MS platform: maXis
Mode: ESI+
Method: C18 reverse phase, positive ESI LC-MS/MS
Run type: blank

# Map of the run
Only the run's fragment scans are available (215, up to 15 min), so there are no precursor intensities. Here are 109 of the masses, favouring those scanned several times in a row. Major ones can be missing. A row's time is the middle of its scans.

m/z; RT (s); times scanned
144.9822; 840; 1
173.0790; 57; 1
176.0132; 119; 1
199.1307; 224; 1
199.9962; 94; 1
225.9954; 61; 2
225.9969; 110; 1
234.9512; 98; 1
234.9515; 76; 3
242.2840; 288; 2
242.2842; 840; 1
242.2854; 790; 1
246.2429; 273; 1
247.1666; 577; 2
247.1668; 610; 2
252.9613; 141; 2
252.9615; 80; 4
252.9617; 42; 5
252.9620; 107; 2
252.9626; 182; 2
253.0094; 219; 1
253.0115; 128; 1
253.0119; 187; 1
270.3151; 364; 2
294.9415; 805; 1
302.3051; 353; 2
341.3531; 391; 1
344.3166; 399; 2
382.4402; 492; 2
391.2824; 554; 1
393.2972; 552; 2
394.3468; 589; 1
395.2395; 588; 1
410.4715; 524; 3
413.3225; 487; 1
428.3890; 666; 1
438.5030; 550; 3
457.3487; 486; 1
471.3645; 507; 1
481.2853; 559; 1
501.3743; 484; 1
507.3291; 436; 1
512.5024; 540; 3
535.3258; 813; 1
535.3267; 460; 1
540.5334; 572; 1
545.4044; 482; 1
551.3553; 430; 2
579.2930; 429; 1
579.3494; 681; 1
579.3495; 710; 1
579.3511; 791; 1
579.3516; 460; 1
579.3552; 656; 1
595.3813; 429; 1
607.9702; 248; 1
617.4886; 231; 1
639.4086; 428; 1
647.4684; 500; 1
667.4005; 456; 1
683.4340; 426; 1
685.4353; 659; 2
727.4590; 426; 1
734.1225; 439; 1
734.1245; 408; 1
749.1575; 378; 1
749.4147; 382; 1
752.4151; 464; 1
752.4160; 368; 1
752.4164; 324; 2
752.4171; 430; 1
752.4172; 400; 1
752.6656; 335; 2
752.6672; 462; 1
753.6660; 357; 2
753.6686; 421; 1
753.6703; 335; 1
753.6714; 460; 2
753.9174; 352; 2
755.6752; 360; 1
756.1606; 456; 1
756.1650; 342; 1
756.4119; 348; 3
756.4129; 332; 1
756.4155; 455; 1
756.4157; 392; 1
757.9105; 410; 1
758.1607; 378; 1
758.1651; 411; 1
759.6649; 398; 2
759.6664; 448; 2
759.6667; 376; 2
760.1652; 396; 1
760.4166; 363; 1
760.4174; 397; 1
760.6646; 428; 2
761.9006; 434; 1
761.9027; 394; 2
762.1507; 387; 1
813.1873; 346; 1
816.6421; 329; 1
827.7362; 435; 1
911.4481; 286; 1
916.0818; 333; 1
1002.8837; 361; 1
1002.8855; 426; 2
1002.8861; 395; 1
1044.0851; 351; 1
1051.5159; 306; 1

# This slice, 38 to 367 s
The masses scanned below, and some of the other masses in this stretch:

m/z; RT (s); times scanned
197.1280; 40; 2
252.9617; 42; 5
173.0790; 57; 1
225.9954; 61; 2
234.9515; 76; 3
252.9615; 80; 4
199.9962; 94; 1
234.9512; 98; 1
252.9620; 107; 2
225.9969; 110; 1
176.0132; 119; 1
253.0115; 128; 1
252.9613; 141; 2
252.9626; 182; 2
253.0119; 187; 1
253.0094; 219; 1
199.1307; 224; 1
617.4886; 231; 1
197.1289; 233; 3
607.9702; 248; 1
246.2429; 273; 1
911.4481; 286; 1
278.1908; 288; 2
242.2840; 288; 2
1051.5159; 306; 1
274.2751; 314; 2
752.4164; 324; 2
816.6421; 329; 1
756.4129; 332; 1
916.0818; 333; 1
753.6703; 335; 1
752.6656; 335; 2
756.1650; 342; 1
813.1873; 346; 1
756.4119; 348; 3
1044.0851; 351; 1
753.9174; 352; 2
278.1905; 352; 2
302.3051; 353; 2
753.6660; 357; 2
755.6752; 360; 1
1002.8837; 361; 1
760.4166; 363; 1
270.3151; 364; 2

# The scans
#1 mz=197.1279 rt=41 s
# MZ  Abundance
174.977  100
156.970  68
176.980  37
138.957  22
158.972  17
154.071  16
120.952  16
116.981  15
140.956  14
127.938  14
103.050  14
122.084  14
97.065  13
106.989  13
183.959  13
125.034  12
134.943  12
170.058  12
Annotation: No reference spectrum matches. Formula: undetermined. Small ions: 125.034 C5H5N2O2+, 103.050 C3H7N2O2+.

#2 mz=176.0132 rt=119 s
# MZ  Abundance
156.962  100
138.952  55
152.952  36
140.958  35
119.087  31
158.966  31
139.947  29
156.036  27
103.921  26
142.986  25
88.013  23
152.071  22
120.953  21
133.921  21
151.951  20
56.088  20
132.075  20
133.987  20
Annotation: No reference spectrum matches. Formula: undetermined.

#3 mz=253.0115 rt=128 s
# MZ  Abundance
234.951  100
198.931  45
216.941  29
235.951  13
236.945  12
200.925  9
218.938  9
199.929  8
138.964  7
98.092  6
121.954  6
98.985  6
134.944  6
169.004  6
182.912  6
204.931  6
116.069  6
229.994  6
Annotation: Reads as inorganic or metal-containing ion.

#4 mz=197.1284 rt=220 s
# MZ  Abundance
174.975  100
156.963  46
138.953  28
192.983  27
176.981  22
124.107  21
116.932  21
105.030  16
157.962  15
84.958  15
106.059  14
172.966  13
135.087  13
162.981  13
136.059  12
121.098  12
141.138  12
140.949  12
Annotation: Best ion formula, uncertain: C10H17N2O2+. Some main peaks are unassigned, so the spectrum may be mixed.

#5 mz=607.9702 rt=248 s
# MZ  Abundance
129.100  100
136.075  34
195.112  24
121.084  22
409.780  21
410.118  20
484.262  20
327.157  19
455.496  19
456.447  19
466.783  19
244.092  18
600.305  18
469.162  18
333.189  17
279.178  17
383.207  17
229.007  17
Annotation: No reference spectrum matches. Formula: undetermined. Small ions: 136.075 C8H10NO+. Often a marker: 136.075 (tyrosine immonium); isomers are possible.

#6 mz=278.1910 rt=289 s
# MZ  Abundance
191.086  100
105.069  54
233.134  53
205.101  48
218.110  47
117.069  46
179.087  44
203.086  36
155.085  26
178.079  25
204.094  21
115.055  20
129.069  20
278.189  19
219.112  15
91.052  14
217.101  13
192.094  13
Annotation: Composition C20H24N+; not identified further. A better scan would help confirm this.
Annotated peaks:
- 105.069 C8H9+ (C12H15N lost)
- 115.055 C9H7+ (C11H17N lost)
- 117.069 C9H9+ (C11H15N lost)
- 129.069 C10H9+ (C10H15N lost)
- 155.085 C12H11+ (C8H13N lost)
- 191.086 C15H11+ (C5H13N lost)
- 192.094 C15H12+•
- 205.101 C16H13+ (C4H11N lost)
- 278.189 C20H24N+ (precursor)

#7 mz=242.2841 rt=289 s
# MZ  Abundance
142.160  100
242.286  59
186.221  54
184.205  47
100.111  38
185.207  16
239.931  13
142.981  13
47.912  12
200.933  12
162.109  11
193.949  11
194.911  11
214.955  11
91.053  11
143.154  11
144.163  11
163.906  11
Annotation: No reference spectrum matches. Formula: undetermined. Precursor loses C4H8 to 186.221.

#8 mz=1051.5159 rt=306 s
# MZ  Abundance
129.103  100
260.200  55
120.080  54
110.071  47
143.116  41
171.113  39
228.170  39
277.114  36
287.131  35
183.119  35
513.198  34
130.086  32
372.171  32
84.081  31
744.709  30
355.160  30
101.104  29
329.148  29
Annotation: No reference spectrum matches. Formula: undetermined. Small ions: 171.113 C8H15N2O2+, 130.086 C6H12NO2+, 110.071 C5H8N3+, 84.081 C5H10N+. Often a marker: 110.071 (histidine immonium), 84.081 (lysine or pipecolate immonium); isomers are possible.

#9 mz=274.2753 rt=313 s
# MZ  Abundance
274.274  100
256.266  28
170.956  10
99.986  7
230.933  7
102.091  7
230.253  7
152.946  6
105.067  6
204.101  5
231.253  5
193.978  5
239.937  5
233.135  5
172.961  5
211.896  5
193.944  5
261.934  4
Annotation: Best ion formula, uncertain: C16H36NO2+. A better scan would help confirm this.

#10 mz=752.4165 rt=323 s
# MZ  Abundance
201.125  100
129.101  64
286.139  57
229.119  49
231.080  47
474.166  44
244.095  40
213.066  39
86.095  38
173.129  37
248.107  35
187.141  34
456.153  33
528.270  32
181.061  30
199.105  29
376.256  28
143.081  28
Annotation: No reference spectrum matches. Formula: undetermined. Small ions: 143.081 C6H11N2O2+.

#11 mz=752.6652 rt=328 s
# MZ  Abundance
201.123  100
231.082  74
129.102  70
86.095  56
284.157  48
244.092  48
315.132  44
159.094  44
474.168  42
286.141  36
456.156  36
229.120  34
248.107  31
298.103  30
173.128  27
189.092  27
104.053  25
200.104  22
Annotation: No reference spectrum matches. Formula: undetermined. Small ions: 173.128 C8H17N2O2+, 129.102 C6H13N2O+.

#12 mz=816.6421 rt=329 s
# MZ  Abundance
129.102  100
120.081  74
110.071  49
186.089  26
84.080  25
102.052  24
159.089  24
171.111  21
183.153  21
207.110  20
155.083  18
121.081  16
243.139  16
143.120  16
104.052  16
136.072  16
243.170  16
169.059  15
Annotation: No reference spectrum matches. Formula: undetermined. Small ions: 129.102 C6H13N2O+, 120.081 C8H10N+, 110.071 C5H8N3+, 84.080 C5H10N+. Often a marker: 120.081 (phenylalanine immonium), 110.071 (histidine immonium), 84.080 (lysine or pipecolate immonium); isomers are possible.

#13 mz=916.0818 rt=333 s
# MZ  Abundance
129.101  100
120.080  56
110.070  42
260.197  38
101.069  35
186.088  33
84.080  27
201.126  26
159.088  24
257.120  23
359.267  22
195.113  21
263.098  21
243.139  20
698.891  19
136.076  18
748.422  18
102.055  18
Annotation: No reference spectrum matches. Formula: undetermined. Small ions: 120.080 C8H10N+, 102.055 C4H8NO2+. Often a marker: 120.080 (phenylalanine immonium); isomers are possible.

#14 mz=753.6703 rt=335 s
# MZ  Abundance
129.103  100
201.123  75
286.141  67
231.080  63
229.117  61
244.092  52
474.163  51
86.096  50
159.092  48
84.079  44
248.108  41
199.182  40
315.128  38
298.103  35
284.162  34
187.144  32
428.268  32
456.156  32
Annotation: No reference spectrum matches. Formula: undetermined. Small ions: 159.092 C10H11N2+, 86.096 C5H12N+. Often a marker: 159.092 (tryptophan immonium), 86.096 (leucine or isoleucine immonium); isomers are possible.

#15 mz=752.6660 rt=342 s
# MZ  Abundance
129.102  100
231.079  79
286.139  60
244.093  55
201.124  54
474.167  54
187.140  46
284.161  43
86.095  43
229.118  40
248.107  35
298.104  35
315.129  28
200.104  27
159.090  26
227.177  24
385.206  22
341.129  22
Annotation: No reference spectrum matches. Formula: undetermined. Small ions: 129.102 C6H13N2O+.

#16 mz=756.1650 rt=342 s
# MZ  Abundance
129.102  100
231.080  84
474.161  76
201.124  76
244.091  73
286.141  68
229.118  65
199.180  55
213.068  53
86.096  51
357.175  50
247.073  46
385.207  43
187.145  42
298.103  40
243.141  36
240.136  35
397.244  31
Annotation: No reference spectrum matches. Formula: undetermined. Small ions: 129.102 C6H13N2O+, 86.096 C5H12N+. Often a marker: 86.096 (leucine or isoleucine immonium); isomers are possible.

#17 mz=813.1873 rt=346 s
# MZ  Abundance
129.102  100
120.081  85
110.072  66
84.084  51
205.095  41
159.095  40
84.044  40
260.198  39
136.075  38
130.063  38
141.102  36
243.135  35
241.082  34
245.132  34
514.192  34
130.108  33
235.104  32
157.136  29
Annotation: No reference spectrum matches. Formula: undetermined. Small ions: 141.102 C7H13N2O+, 136.075 C8H10NO+, 129.102 C6H13N2O+, 120.081 C8H10N+, 84.044 C4H6NO+. Often a marker: 136.075 (tyrosine immonium), 120.081 (phenylalanine immonium), 84.044 (glutamate or glutamine fragment); isomers are possible.

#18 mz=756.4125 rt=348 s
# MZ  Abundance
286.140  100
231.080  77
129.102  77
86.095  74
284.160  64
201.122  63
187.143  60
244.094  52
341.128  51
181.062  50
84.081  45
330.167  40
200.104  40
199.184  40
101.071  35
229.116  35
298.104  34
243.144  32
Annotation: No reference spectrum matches. Formula: undetermined. Small ions: 129.102 C6H13N2O+, 101.071 C4H9N2O+, 84.081 C5H10N+. Often a marker: 84.081 (lysine or pipecolate immonium); isomers are possible.

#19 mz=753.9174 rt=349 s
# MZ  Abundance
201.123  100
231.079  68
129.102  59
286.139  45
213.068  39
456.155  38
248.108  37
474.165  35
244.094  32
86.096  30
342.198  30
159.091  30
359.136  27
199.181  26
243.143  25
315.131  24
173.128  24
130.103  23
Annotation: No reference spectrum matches. Formula: undetermined. Small ions: 173.128 C8H17N2O2+, 159.091 C10H11N2+, 129.102 C6H13N2O+, 86.096 C5H12N+. Often a marker: 159.091 (tryptophan immonium), 86.096 (leucine or isoleucine immonium); isomers are possible.

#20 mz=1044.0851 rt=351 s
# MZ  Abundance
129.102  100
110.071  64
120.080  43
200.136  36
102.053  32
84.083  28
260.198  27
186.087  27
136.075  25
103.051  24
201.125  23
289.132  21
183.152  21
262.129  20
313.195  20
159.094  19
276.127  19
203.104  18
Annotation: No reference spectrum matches. Formula: undetermined. Small ions: 129.102 C6H13N2O+, 120.080 C8H10N+, 103.051 C3H7N2O2+. Often a marker: 120.080 (phenylalanine immonium); isomers are possible.

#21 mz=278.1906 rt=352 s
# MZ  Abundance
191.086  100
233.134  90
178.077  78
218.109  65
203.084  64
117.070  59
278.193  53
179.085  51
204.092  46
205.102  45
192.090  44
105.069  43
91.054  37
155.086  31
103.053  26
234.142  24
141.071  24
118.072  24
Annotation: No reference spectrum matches. Formula: undetermined. Small ions: 117.070 C9H9+, 91.054 C7H7+. Often a marker: 91.054 (benzyl or tropylium); isomers are possible.

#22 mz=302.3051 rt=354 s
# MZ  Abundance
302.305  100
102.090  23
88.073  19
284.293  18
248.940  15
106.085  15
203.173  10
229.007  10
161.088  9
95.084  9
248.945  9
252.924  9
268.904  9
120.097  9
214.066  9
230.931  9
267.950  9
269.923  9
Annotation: Best ion formula, uncertain: C18H40NO2+.

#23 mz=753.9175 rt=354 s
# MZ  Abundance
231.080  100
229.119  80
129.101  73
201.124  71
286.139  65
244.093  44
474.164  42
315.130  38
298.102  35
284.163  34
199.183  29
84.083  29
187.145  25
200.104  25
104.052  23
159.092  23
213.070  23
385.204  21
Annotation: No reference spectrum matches. Formula: undetermined.

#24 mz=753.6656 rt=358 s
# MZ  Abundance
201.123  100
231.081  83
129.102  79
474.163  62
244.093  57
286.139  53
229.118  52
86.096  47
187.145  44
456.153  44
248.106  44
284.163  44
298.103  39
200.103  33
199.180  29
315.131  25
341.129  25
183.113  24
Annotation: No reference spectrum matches. Formula: undetermined. Small ions: 129.102 C6H13N2O+.

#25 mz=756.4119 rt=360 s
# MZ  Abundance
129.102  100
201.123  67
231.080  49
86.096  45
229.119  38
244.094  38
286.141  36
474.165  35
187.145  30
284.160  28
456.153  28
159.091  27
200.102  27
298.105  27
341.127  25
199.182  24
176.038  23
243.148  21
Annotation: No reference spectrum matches. Formula: undetermined. Small ions: 159.091 C10H11N2+, 129.102 C6H13N2O+, 86.096 C5H12N+. Often a marker: 159.091 (tryptophan immonium), 86.096 (leucine or isoleucine immonium); isomers are possible.

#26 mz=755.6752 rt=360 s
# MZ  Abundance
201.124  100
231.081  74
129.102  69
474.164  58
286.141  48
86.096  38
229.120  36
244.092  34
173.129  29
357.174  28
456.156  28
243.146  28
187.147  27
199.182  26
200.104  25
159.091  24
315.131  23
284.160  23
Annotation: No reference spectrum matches. Formula: undetermined. Small ions: 173.129 C8H17N2O2+, 159.091 C10H11N2+, 129.102 C6H13N2O+, 86.096 C5H12N+. Often a marker: 159.091 (tryptophan immonium), 86.096 (leucine or isoleucine immonium); isomers are possible.

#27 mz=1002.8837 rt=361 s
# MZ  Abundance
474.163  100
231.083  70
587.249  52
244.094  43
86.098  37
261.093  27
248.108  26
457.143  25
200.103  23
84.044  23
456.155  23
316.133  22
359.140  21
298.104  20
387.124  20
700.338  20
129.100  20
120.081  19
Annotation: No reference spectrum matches. Formula: undetermined. Small ions: 84.044 C4H6NO+. Often a marker: 84.044 (glutamate or glutamine fragment); isomers are possible.

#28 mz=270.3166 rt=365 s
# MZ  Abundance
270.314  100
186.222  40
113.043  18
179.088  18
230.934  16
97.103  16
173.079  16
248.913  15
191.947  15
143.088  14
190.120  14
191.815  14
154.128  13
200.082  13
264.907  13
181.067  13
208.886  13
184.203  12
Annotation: Best ion formula, uncertain: C18H40N+. A better scan would help confirm this. Some main peaks are unassigned, so the spectrum may be mixed.

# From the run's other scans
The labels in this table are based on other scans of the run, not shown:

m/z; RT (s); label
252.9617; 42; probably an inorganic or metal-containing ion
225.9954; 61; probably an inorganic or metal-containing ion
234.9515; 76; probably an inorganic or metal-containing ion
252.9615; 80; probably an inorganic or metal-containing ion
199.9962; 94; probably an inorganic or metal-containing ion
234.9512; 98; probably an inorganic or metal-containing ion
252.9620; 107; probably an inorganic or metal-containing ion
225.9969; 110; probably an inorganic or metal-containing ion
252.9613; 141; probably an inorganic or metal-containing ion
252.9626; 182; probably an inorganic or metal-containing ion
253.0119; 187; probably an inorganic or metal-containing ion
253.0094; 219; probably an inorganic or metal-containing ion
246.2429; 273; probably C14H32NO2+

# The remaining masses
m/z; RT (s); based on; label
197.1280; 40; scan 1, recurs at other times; not assigned (perhaps background, or a peak's tail)
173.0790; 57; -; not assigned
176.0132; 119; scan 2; not assigned
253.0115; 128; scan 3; probably an inorganic or metal-containing ion
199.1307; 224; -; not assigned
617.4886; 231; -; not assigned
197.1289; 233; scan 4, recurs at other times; tentatively C10H17N2O2+ (the spectrum may be mixed) (perhaps background, or a peak's tail)
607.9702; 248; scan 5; not assigned
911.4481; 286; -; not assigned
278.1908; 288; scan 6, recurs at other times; probably C20H24N+ (perhaps background, or a peak's tail)
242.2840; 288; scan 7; not assigned
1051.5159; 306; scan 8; not assigned
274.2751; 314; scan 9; tentatively C16H36NO2+
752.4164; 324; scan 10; not assigned
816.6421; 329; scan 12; not assigned
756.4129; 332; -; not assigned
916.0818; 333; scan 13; not assigned
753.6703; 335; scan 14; not assigned
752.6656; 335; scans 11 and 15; not assigned
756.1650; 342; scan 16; not assigned
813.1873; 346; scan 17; not assigned
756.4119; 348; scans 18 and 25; not assigned
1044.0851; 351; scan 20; not assigned
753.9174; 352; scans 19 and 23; not assigned
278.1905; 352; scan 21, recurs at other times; not assigned (perhaps background, or a peak's tail)
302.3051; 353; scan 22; tentatively C18H40NO2+
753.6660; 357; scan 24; not assigned
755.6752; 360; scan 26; not assigned
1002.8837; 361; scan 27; not assigned
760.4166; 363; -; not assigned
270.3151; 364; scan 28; tentatively C18H40N+ (the spectrum may be mixed)